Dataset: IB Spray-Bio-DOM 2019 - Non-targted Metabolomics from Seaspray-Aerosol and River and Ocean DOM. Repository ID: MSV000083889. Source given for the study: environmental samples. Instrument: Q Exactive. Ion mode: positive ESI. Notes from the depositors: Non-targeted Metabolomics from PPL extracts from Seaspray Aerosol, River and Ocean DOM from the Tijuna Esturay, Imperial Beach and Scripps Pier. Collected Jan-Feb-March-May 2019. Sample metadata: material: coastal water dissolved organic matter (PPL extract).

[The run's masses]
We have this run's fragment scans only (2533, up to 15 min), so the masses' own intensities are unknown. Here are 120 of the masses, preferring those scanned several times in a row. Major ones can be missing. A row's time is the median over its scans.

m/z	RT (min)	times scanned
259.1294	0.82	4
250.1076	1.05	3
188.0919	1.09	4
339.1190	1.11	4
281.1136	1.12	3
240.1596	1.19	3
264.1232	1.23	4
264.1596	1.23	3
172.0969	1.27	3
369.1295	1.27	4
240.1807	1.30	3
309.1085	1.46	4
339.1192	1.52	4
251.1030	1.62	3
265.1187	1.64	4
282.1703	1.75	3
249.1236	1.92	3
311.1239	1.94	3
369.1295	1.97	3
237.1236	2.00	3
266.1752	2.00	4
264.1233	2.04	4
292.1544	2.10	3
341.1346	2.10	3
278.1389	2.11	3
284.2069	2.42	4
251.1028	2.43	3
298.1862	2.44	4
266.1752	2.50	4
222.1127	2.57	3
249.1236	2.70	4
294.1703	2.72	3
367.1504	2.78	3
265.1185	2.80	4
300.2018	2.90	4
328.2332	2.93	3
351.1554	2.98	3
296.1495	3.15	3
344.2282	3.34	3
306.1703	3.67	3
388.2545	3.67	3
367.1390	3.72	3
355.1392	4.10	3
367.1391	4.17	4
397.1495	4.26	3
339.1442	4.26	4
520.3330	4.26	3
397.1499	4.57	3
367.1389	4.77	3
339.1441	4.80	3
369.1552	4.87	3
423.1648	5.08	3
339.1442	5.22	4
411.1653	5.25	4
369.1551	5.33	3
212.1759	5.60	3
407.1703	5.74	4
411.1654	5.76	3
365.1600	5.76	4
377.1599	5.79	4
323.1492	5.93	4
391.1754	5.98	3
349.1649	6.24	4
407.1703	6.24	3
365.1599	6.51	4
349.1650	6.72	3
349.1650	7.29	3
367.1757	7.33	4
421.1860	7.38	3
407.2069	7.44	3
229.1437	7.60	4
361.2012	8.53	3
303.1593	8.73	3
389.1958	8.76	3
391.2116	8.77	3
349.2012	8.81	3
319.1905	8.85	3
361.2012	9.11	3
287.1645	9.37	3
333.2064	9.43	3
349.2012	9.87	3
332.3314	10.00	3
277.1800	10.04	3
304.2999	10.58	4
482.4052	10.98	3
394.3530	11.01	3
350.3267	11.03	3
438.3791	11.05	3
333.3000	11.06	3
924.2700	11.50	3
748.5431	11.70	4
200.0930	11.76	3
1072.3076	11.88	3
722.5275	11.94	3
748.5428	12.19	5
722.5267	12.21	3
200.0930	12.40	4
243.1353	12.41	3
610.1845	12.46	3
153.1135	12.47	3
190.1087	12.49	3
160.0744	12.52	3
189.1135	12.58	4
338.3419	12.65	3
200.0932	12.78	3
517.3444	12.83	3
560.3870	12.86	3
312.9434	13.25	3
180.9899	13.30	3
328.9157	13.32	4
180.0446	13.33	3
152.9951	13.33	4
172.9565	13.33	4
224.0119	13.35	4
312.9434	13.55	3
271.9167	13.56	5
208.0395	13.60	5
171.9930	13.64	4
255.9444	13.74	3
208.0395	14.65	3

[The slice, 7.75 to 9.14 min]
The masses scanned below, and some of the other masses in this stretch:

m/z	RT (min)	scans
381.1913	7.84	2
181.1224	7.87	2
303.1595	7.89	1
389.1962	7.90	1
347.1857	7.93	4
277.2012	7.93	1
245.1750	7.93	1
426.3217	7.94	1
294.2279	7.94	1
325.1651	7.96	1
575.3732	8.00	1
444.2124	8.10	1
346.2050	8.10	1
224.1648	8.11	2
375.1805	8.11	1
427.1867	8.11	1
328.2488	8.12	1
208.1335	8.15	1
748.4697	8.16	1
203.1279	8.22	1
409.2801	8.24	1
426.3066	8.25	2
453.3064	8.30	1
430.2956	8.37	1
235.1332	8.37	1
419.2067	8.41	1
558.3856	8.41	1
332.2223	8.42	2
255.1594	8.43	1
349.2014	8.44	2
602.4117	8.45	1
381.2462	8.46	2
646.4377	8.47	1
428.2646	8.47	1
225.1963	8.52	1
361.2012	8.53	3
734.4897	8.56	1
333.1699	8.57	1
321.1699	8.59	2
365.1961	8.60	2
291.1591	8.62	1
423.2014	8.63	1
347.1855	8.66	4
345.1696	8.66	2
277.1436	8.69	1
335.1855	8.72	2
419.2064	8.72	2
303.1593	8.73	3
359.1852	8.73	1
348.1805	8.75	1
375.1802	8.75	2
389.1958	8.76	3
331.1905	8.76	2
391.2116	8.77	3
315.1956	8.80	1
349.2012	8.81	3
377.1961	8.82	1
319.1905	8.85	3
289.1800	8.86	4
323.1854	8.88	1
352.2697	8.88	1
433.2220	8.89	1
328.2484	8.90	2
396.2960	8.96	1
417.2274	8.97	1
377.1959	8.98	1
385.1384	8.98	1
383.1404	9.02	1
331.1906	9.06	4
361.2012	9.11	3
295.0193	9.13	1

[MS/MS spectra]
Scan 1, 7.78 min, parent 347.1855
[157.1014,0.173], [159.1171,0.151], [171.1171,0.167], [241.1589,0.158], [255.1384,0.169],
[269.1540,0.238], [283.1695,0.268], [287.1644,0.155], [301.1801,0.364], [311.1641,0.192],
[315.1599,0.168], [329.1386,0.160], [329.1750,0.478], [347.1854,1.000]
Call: The ion is C20H27O5+. (p = 1.00).
Peaks:
  347.1854 = C20H27O5+ precursor
  329.1750 = C20H25O4+ (loss of H2O)
  315.1599 = C19H23O4+ (loss of CH4O)
  311.1641 = C20H23O3+ (loss of 2 H2O)
  301.1801 = C19H25O3+ (loss of CH2O2)
  287.1644 = C18H23O3+ (loss of C2H4O2)
  283.1695 = C19H23O2+ (loss of CH2O2 + H2O)
  269.1540 = C18H21O2+ (loss of C2H6O3)
  255.1384 = C17H19O2+ (loss of C3H8O3)
  241.1589 = C17H21O+
  171.1171 = C13H15+
  159.1171 = C12H15+
  157.1014 = C12H13+

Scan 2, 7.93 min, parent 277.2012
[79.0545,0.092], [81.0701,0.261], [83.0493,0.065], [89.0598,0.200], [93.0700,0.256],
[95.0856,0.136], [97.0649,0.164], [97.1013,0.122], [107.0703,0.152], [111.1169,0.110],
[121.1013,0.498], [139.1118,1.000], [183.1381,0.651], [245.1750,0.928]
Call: Likely formula C14H28O5 ([M+H]+, ion C14H29O5+). (p = 1.00). Class: Fatty Acyls.
Peaks:
  245.1750 = C13H25O4+ (loss of CH4O)
  183.1381 = C11H19O2+
  139.1118 = C9H15O+
  121.1013 = C9H13+
  111.1169 = C8H15+
  107.0703 = C4H11O3+
  97.1013 = C7H13+
  97.0649 = C6H9O+
  95.0856 = C7H11+
  93.0700 = C7H9+
  89.0598 = C4H9O2+
  83.0493 = C5H7O+
  81.0701 = C6H9+
  79.0545 = C6H7+

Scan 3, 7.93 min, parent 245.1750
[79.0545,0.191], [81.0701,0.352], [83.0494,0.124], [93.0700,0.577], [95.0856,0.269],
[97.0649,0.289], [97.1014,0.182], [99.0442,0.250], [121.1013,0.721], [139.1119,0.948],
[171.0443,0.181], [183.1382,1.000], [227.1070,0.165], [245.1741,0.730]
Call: The ion is C13H25O4+. (p = 1.00).
Peaks:
  245.1741 = C13H25O4+ precursor
  183.1382 = C11H19O2+ (loss of C2H6O2)
  139.1119 = C9H15O+
  121.1013 = C9H13+
  99.0442 = C5H7O2+
  97.1014 = C7H13+
  97.0649 = C6H9O+
  95.0856 = C7H11+
  93.0700 = C7H9+
  83.0494 = C5H7O+
  81.0701 = C6H9+
  79.0545 = C6H7+

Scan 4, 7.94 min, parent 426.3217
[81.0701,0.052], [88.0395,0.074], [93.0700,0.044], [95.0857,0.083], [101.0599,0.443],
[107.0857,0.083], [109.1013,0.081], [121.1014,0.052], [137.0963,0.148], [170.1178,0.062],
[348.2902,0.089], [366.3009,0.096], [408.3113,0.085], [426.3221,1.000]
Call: The ion is C24H44NO5+. (p = 1.00).
Peaks:
  426.3221 = C24H44NO5+ precursor
  408.3113 = C24H42NO4+ (loss of H2O)
  366.3009 = C22H40NO3+ (loss of C2H4O2)
  348.2902 = C22H38NO2+ (loss of C2H6O3)
  170.1178 = C9H16NO2+
  137.0963 = C9H13O+
  121.1014 = C9H13+
  109.1013 = C8H13+
  107.0857 = C8H11+
  101.0599 = C5H9O2+
  95.0857 = C7H11+
  93.0700 = C7H9+
  88.0395 = C3H6NO2+
  81.0701 = C6H9+

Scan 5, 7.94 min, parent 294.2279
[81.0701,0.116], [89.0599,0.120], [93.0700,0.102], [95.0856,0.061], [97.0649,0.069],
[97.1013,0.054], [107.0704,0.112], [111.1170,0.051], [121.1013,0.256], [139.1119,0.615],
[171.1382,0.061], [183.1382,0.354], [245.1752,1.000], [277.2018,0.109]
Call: Elutes with scan 2, and together they fit one molecule, C14H28O5, as [M+H]+ there and [M+NH4]+ here. That would make the ion C14H32NO5+.
Peaks:
  277.2018 = C14H29O5+ (loss of NH3)
  245.1752 = C13H25O4+
  183.1382 = C11H19O2+
  139.1119 = C9H15O+
  121.1013 = C9H13+
  111.1170 = C8H15+
  107.0704 = C4H11O3+
  97.1013 = C7H13+
  97.0649 = C6H9O+
  95.0856 = C7H11+
  93.0700 = C7H9+
  89.0599 = C4H9O2+
  81.0701 = C6H9+

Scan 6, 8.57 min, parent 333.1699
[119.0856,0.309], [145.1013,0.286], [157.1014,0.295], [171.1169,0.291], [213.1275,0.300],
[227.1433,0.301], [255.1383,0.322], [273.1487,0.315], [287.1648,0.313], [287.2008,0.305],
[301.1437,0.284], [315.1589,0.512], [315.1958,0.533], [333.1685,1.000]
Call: The ion is C19H25O5+. (p = 1.00).
Peaks:
  333.1685 = C19H25O5+ precursor
  315.1589 = C19H23O4+ (loss of H2O)
  301.1437 = C18H21O4+ (loss of CH4O)
  287.1648 = C18H23O3+ (loss of CH2O2)
  273.1487 = C17H21O3+ (loss of C2H4O2)
  255.1383 = C17H19O2+ (loss of C2H6O3)
  227.1433 = C16H19O+
  213.1275 = C15H17O+
  171.1169 = C13H15+
  157.1014 = C12H13+
  145.1013 = C11H13+
  119.0856 = C9H11+

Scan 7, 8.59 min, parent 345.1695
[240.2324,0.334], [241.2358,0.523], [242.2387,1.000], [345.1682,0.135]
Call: The ion is C20H25O5+. A better scan would help confirm this. Some main peaks are unassigned, so the spectrum may be mixed.

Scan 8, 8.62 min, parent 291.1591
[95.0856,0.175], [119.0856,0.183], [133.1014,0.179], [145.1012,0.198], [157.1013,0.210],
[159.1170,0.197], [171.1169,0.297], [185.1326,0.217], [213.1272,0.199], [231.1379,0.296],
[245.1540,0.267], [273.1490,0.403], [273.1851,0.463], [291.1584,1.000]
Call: The ion is C17H23O4+. (p = 1.00).
Peaks:
  291.1584 = C17H23O4+ precursor
  273.1490 = C17H21O3+ (loss of H2O)
  245.1540 = C16H21O2+ (loss of CH2O2)
  231.1379 = C15H19O2+ (loss of C2H4O2)
  213.1272 = C15H17O+ (loss of C2H6O3)
  185.1326 = C14H17+
  171.1169 = C13H15+
  159.1170 = C12H15+
  157.1013 = C12H13+
  145.1012 = C11H13+
  133.1014 = C10H13+
  119.0856 = C9H11+
  95.0856 = C7H11+

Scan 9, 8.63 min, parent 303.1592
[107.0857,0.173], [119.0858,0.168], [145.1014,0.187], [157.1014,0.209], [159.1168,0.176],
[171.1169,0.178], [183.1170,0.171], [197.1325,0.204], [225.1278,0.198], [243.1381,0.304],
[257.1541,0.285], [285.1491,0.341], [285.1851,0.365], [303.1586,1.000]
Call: The ion is C18H23O4+. (p = 1.00).
Peaks:
  303.1586 = C18H23O4+ precursor
  285.1491 = C18H21O3+ (loss of H2O)
  257.1541 = C17H21O2+ (loss of CH2O2)
  243.1381 = C16H19O2+ (loss of C2H4O2)
  225.1278 = C16H17O+ (loss of C2H6O3)
  197.1325 = C15H17+
  183.1170 = C14H15+
  171.1169 = C13H15+
  159.1168 = C12H15+
  157.1014 = C12H13+
  145.1014 = C11H13+
  119.0858 = C9H11+
  107.0857 = C8H11+

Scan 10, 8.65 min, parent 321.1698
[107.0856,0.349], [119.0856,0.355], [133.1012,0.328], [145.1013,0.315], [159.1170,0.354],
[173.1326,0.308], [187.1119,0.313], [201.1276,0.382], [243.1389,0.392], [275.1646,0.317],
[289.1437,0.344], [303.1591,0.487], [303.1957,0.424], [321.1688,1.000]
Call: Likely formula C18H24O5 ([M+H]+, ion C18H25O5+). (p = 0.87).
Peaks:
  321.1688 = C18H25O5+ precursor
  303.1591 = C18H23O4+ (loss of H2O)
  289.1437 = C17H21O4+ (loss of CH4O)
  275.1646 = C17H23O3+ (loss of CH2O2)
  243.1389 = C16H19O2+ (loss of C2H6O3)
  201.1276 = C14H17O+
  187.1119 = C13H15O+
  173.1326 = C13H17+
  159.1170 = C12H15+
  145.1013 = C11H13+
  133.1012 = C10H13+
  119.0856 = C9H11+
  107.0856 = C8H11+

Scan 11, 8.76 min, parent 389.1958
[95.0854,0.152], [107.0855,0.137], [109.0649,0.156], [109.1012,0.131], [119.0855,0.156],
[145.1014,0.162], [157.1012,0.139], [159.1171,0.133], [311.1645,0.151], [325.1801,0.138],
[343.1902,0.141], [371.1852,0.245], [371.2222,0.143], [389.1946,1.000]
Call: The ion is C22H29O6+. (p = 1.00).
Peaks:
  389.1946 = C22H29O6+ precursor
  371.1852 = C22H27O5+ (loss of H2O)
  343.1902 = C21H27O4+ (loss of CH2O2)
  325.1801 = C21H25O3+ (loss of CH2O2 + H2O)
  311.1645 = C20H23O3+ (loss of C2H6O3)
  159.1171 = C12H15+
  157.1012 = C12H13+
  145.1014 = C11H13+
  119.0855 = C9H11+
  109.1012 = C8H13+
  109.0649 = C7H9O+
  107.0855 = C8H11+
  95.0854 = C7H11+

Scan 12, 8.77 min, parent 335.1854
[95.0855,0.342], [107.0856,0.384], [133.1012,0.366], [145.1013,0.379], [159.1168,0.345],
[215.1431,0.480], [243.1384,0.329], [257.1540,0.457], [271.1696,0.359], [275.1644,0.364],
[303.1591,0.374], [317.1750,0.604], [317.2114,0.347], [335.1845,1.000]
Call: The ion is C19H27O5+. (p = 1.00).
Peaks:
  335.1845 = C19H27O5+ precursor
  317.1750 = C19H25O4+ (loss of H2O)
  303.1591 = C18H23O4+ (loss of CH4O)
  275.1644 = C17H23O3+ (loss of C2H4O2)
  271.1696 = C18H23O2+ (loss of CH2O2 + H2O)
  257.1540 = C17H21O2+ (loss of C2H6O3)
  243.1384 = C16H19O2+ (loss of C3H8O3)
  215.1431 = C15H19O+
  159.1168 = C12H15+
  145.1013 = C11H13+
  133.1012 = C10H13+
  107.0856 = C8H11+
  95.0855 = C7H11+

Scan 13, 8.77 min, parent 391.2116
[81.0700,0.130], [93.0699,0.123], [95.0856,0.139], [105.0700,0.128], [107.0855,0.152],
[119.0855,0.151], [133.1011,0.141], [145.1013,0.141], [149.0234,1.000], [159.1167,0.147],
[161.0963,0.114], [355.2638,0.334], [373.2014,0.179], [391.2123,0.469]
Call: Likely formula C22H30O6 ([M+H]+, ion C22H31O6+). (p = 0.86).
Peaks:
  391.2123 = C22H31O6+ precursor
  373.2014 = C22H29O5+ (loss of H2O)
  161.0963 = C11H13O+
  159.1167 = C12H15+
  149.0234 = C8H5O3+
  145.1013 = C11H13+
  133.1011 = C10H13+
  119.0855 = C9H11+
  107.0855 = C8H11+
  105.0700 = C8H9+
  95.0856 = C7H11+
  93.0699 = C7H9+
  81.0700 = C6H9+

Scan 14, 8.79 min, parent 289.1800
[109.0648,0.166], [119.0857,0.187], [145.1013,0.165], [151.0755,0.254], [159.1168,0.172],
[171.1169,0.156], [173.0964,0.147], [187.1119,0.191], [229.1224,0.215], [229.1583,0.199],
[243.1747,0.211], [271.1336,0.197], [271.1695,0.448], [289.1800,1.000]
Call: The ion is C18H25O3+. (p = 1.00).
Peaks:
  289.1800 = C18H25O3+ precursor
  271.1695 = C18H23O2+ (loss of H2O)
  243.1747 = C17H23O+ (loss of CH2O2)
  229.1583 = C16H21O+ (loss of C2H4O2)
  229.1224 = C15H17O2+ (loss of C3H8O)
  187.1119 = C13H15O+
  173.0964 = C12H13O+
  171.1169 = C13H15+
  159.1168 = C12H15+
  151.0755 = C9H11O2+
  145.1013 = C11H13+
  119.0857 = C9H11+
  109.0648 = C7H9O+

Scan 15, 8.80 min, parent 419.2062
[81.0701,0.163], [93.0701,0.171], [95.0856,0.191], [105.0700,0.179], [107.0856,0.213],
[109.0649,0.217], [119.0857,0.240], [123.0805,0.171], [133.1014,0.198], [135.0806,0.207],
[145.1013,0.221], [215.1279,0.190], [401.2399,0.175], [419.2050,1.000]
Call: Likely formula C23H30O7 ([M+H]+, ion C23H31O7+). (p = 0.81).
Peaks:
  419.2050 = C23H31O7+ precursor
  215.1279 = C11H19O4+
  145.1013 = C11H13+
  135.0806 = C9H11O+
  133.1014 = C10H13+
  123.0805 = C8H11O+
  119.0857 = C9H11+
  109.0649 = C7H9O+
  107.0856 = C8H11+
  105.0700 = C8H9+
  95.0856 = C7H11+
  93.0701 = C7H9+
  81.0701 = C6H9+

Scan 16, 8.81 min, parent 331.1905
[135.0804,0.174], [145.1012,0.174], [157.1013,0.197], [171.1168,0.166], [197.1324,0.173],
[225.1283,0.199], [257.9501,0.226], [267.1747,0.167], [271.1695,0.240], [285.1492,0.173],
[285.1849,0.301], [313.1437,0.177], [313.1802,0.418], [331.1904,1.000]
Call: The ion is C20H27O4+. (p = 1.00).
Peaks:
  331.1904 = C20H27O4+ precursor
  313.1802 = C20H25O3+ (loss of H2O)
  285.1849 = C19H25O2+ (loss of CH2O2)
  285.1492 = C18H21O3+ (loss of C2H6O)
  271.1695 = C18H23O2+ (loss of C2H4O2)
  267.1747 = C19H23O+ (loss of CH2O2 + H2O)
  225.1283 = C16H17O+
  197.1324 = C15H17+
  171.1168 = C13H15+
  157.1013 = C12H13+
  145.1012 = C11H13+
  135.0804 = C9H11O+

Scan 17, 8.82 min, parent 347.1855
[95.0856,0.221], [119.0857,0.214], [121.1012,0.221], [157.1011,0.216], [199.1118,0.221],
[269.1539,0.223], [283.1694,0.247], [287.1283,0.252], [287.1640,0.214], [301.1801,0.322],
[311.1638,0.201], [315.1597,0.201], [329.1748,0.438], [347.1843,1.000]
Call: The ion is C20H27O5+. (p = 1.00).
Peaks:
  347.1843 = C20H27O5+ precursor
  329.1748 = C20H25O4+ (loss of H2O)
  315.1597 = C19H23O4+ (loss of CH4O)
  311.1638 = C20H23O3+ (loss of 2 H2O)
  301.1801 = C19H25O3+ (loss of CH2O2)
  287.1640 = C18H23O3+ (loss of C2H4O2)
  287.1283 = C17H19O4+ (loss of C3H8O)
  283.1694 = C19H23O2+ (loss of CH2O2 + H2O)
  269.1539 = C18H21O2+ (loss of C2H6O3)
  199.1118 = C14H15O+
  157.1011 = C12H13+
  121.1012 = C9H13+
  119.0857 = C9H11+
  95.0856 = C7H11+

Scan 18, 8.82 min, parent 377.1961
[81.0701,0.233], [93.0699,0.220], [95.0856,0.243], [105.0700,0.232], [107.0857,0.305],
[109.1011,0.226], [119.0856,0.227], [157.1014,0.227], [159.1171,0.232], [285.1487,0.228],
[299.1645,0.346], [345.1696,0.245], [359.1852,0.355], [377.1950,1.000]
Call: Likely formula C21H28O6 ([M+H]+, ion C21H29O6+). (p = 0.85). Class: Prenol lipids.
Peaks:
  377.1950 = C21H29O6+ precursor
  359.1852 = C21H27O5+ (loss of H2O)
  345.1696 = C20H25O5+ (loss of CH4O)
  299.1645 = C19H23O3+ (loss of C2H6O3)
  285.1487 = C18H21O3+ (loss of C3H8O3)
  159.1171 = C12H15+
  157.1014 = C12H13+
  119.0856 = C9H11+
  109.1011 = C8H13+
  107.0857 = C8H11+
  105.0700 = C8H9+
  95.0856 = C7H11+
  93.0699 = C7H9+
  81.0701 = C6H9+

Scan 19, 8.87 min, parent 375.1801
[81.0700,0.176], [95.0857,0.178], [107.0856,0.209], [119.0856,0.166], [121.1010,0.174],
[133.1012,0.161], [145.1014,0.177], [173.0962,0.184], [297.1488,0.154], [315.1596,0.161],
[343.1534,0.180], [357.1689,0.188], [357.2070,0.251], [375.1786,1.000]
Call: The ion is C21H27O6+. (p = 0.98).
Peaks:
  375.1786 = C21H27O6+ precursor
  357.1689 = C21H25O5+ (loss of H2O)
  343.1534 = C20H23O5+ (loss of CH4O)
  315.1596 = C19H23O4+ (loss of C2H4O2)
  297.1488 = C19H21O3+ (loss of C2H6O3)
  173.0962 = C12H13O+
  145.1014 = C11H13+
  133.1012 = C10H13+
  121.1010 = C9H13+
  119.0856 = C9H11+
  107.0856 = C8H11+
  95.0857 = C7H11+
  81.0700 = C6H9+

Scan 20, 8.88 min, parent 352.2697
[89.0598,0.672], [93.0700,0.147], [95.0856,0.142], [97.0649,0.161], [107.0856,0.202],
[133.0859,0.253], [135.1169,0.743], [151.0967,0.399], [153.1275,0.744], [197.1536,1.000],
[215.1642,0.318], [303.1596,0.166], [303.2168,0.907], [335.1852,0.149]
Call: Likely formula C17H34O6 ([M+NH4]+, ion C17H38NO6+). (p = 1.00). Class: Fatty Acyls.
Peaks:
  303.2168 = C16H31O5+
  153.1275 = C10H17O+
  151.0967 = C6H15O4+
  135.1169 = C10H15+
  133.0859 = C6H13O3+
  107.0856 = C8H11+
  97.0649 = C6H9O+
  95.0856 = C7H11+
  93.0700 = C7H9+
  89.0598 = C4H9O2+

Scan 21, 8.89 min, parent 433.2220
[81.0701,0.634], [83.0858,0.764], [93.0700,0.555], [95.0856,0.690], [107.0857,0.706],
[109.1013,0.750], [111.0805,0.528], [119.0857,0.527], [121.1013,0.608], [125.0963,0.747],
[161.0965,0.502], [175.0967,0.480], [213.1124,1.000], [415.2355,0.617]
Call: Best ion formula, uncertain: C24H33O7+. (p = 0.80).
Peaks:
  213.1124 = C11H17O4+
  175.0967 = C8H15O4+
  161.0965 = C11H13O+
  125.0963 = C8H13O+
  121.1013 = C9H13+
  119.0857 = C9H11+
  111.0805 = C7H11O+
  109.1013 = C8H13+
  107.0857 = C8H11+
  95.0856 = C7H11+
  93.0700 = C7H9+
  83.0858 = C6H11+
  81.0701 = C6H9+

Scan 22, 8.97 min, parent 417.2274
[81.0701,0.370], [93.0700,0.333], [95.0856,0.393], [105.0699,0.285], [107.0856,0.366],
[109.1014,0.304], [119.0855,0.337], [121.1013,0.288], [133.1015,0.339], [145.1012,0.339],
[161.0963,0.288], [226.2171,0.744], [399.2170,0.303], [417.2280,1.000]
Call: The ion is C24H33O6+. (p = 1.00).
Peaks:
  417.2280 = C24H33O6+ precursor
  399.2170 = C24H31O5+ (loss of H2O)
  161.0963 = C11H13O+
  145.1012 = C11H13+
  133.1015 = C10H13+
  121.1013 = C9H13+
  119.0855 = C9H11+
  109.1014 = C8H13+
  107.0856 = C8H11+
  105.0699 = C8H9+
  95.0856 = C7H11+
  93.0700 = C7H9+
  81.0701 = C6H9+

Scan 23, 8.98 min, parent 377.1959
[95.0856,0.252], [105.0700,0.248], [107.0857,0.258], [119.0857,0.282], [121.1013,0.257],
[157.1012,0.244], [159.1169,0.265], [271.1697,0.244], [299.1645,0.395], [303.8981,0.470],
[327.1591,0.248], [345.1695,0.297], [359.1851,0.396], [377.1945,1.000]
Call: Likely formula C21H28O6 ([M+H]+, ion C21H29O6+). (p = 0.91). Class: Prenol lipids.
Peaks:
  377.1945 = C21H29O6+ precursor
  359.1851 = C21H27O5+ (loss of H2O)
  345.1695 = C20H25O5+ (loss of CH4O)
  327.1591 = C20H23O4+
  299.1645 = C19H23O3+ (loss of C2H6O3)
  271.1697 = C18H23O2+
  159.1169 = C12H15+
  157.1012 = C12H13+
  121.1013 = C9H13+
  119.0857 = C9H11+
  107.0857 = C8H11+
  105.0700 = C8H9+
  95.0856 = C7H11+

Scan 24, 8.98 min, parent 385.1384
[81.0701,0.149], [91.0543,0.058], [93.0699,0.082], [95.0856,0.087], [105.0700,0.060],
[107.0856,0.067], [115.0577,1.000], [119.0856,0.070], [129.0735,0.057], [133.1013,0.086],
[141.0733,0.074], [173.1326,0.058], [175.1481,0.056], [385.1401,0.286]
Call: By mass alone: 173.1326 C13H17+, 133.1013 C10H13+, 119.0856 C9H11+, 107.0856 C8H11+, 105.0700 C8H9+, 95.0856 C7H11+, 93.0699 C7H9+, 91.0543 C7H7+, 81.0701 C6H9+.

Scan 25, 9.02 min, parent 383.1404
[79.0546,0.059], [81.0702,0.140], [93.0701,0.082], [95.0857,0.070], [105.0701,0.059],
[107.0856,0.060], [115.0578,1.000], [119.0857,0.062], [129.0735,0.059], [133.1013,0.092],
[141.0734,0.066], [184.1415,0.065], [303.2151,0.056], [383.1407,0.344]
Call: By mass alone: 133.1013 C10H13+, 119.0857 C9H11+, 107.0856 C8H11+, 105.0701 C8H9+, 95.0857 C7H11+, 93.0701 C7H9+, 81.0702 C6H9+, 79.0546 C6H7+.

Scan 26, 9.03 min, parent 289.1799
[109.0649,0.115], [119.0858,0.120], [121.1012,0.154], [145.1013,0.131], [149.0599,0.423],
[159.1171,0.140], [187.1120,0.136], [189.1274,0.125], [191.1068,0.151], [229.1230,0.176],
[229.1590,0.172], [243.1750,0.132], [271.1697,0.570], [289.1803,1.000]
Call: Likely formula C18H24O3 ([M+H]+, ion C18H25O3+). (p = 0.85).
Peaks:
  289.1803 = C18H25O3+ precursor
  271.1697 = C18H23O2+ (loss of H2O)
  243.1750 = C17H23O+ (loss of CH2O2)
  229.1590 = C16H21O+ (loss of C2H4O2)
  229.1230 = C15H17O2+ (loss of C3H8O)
  191.1068 = C12H15O2+ (loss of C6H10O)
  189.1274 = C13H17O+
  187.1120 = C13H15O+
  159.1171 = C12H15+
  149.0599 = C9H9O2+
  145.1013 = C11H13+
  121.1012 = C9H13+
  119.0858 = C9H11+
  109.0649 = C7H9O+

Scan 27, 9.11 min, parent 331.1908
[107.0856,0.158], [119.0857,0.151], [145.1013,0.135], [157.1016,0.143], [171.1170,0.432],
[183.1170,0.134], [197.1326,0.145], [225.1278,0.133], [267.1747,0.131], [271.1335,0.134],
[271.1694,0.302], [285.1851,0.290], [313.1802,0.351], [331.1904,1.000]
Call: The ion is C20H27O4+. (p = 1.00).
Peaks:
  331.1904 = C20H27O4+ precursor
  313.1802 = C20H25O3+ (loss of H2O)
  285.1851 = C19H25O2+ (loss of CH2O2)
  271.1694 = C18H23O2+ (loss of C2H4O2)
  271.1335 = C17H19O3+ (loss of C3H8O)
  267.1747 = C19H23O+ (loss of CH2O2 + H2O)
  225.1278 = C16H17O+
  197.1326 = C15H17+
  183.1170 = C14H15+
  171.1170 = C13H15+
  157.1016 = C12H13+
  145.1013 = C11H13+
  119.0857 = C9H11+
  107.0856 = C8H11+

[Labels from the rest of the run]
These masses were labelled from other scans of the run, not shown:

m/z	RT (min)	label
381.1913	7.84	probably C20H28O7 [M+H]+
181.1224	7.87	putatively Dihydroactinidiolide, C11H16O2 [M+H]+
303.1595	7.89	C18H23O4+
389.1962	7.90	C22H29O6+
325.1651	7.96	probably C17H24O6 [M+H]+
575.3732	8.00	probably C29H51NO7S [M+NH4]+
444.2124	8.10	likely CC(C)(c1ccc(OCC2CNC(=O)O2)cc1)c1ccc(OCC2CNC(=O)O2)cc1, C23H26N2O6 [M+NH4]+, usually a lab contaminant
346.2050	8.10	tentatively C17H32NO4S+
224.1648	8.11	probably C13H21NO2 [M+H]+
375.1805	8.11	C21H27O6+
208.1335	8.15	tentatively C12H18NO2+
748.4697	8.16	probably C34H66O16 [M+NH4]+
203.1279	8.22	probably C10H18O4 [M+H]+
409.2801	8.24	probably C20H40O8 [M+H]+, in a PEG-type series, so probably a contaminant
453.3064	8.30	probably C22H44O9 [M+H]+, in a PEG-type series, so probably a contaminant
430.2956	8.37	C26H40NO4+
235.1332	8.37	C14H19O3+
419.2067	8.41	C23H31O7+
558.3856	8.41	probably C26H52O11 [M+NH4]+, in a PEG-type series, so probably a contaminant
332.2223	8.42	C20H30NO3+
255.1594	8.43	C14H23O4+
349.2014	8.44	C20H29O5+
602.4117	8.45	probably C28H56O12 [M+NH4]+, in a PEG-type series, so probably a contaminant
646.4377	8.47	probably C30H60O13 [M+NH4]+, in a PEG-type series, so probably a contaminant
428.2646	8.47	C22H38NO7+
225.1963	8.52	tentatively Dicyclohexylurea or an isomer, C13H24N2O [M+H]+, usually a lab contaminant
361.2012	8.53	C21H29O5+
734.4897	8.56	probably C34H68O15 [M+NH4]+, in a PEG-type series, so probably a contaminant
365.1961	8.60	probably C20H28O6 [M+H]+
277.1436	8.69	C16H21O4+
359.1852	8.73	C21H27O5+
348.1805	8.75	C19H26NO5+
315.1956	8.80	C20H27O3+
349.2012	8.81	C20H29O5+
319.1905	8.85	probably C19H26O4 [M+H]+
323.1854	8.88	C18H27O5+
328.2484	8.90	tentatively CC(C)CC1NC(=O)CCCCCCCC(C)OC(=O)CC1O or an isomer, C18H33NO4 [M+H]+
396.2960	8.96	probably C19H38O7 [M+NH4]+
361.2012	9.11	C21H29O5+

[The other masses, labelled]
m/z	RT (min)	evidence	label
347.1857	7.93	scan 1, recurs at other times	C20H27O5+ (perhaps background, or a peak's tail)
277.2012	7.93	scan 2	probably C14H28O5 [M+H]+, in a PEG-type series, so probably a contaminant
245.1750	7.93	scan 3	C13H25O4+
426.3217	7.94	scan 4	C24H44NO5+
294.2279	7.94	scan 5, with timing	probably [M+NH4]+ of the molecule that gives 277.2012 (C14H28O5), in a PEG-type series, so probably a contaminant
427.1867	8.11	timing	probably [M+H]+ of the molecule that gives 444.2124 (C23H26N2O6), usually a lab contaminant
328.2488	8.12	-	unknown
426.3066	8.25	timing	probably [M+NH4]+ of the molecule that gives 409.2801 (C20H40O8), in a PEG-type series, so probably a contaminant
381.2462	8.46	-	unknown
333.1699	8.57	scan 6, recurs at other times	C19H25O5+ (perhaps background, or a peak's tail)
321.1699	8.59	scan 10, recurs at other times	probably C18H24O5 [M+H]+ (perhaps background, or a peak's tail)
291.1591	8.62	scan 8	C17H23O4+
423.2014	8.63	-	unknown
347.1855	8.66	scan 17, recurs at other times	C20H27O5+ (perhaps background, or a peak's tail)
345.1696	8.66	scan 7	probably C20H25O5+ (the spectrum may be mixed)
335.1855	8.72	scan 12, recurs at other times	C19H27O5+ (perhaps background, or a peak's tail)
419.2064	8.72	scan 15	probably C23H30O7 [M+H]+
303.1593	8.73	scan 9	C18H23O4+
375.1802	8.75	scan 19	C21H27O6+
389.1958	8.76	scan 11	C22H29O6+
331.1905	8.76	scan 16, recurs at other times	C20H27O4+ (perhaps background, or a peak's tail)
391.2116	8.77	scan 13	probably C22H30O6 [M+H]+
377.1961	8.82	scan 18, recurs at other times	probably C21H28O6 [M+H]+ (perhaps background, or a peak's tail)
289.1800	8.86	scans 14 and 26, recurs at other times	probably C18H24O3 [M+H]+ (perhaps background, or a peak's tail)
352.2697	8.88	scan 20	probably C17H34O6 [M+NH4]+
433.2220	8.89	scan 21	tentatively C24H33O7+
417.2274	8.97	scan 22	C24H33O6+
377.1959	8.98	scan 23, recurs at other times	probably C21H28O6 [M+H]+ (perhaps background, or a peak's tail)
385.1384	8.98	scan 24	unknown
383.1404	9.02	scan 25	unknown
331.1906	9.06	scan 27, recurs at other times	C20H27O4+ (perhaps background, or a peak's tail)
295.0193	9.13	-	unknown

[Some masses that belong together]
- At 7.93 min, 2 masses probably come from one molecule, C14H28O5, in a PEG-type series, so probably a contaminant: 277.2012 [M+H]+ and 294.2279 [M+NH4]+.
- At 8.10 min, 2 masses probably come from one molecule, likely CC(C)(c1ccc(OCC2CNC(=O)O2)cc1)c1ccc(OCC2CNC(=O)O2)cc1 (C23H26N2O6), usually a lab contaminant: 444.2124 [M+NH4]+ and 427.1867 [M+H]+.
- At 8.24 min, 2 masses probably come from one molecule, C20H40O8, in a PEG-type series, so probably a contaminant: 409.2801 [M+H]+ and 426.3066 [M+NH4]+.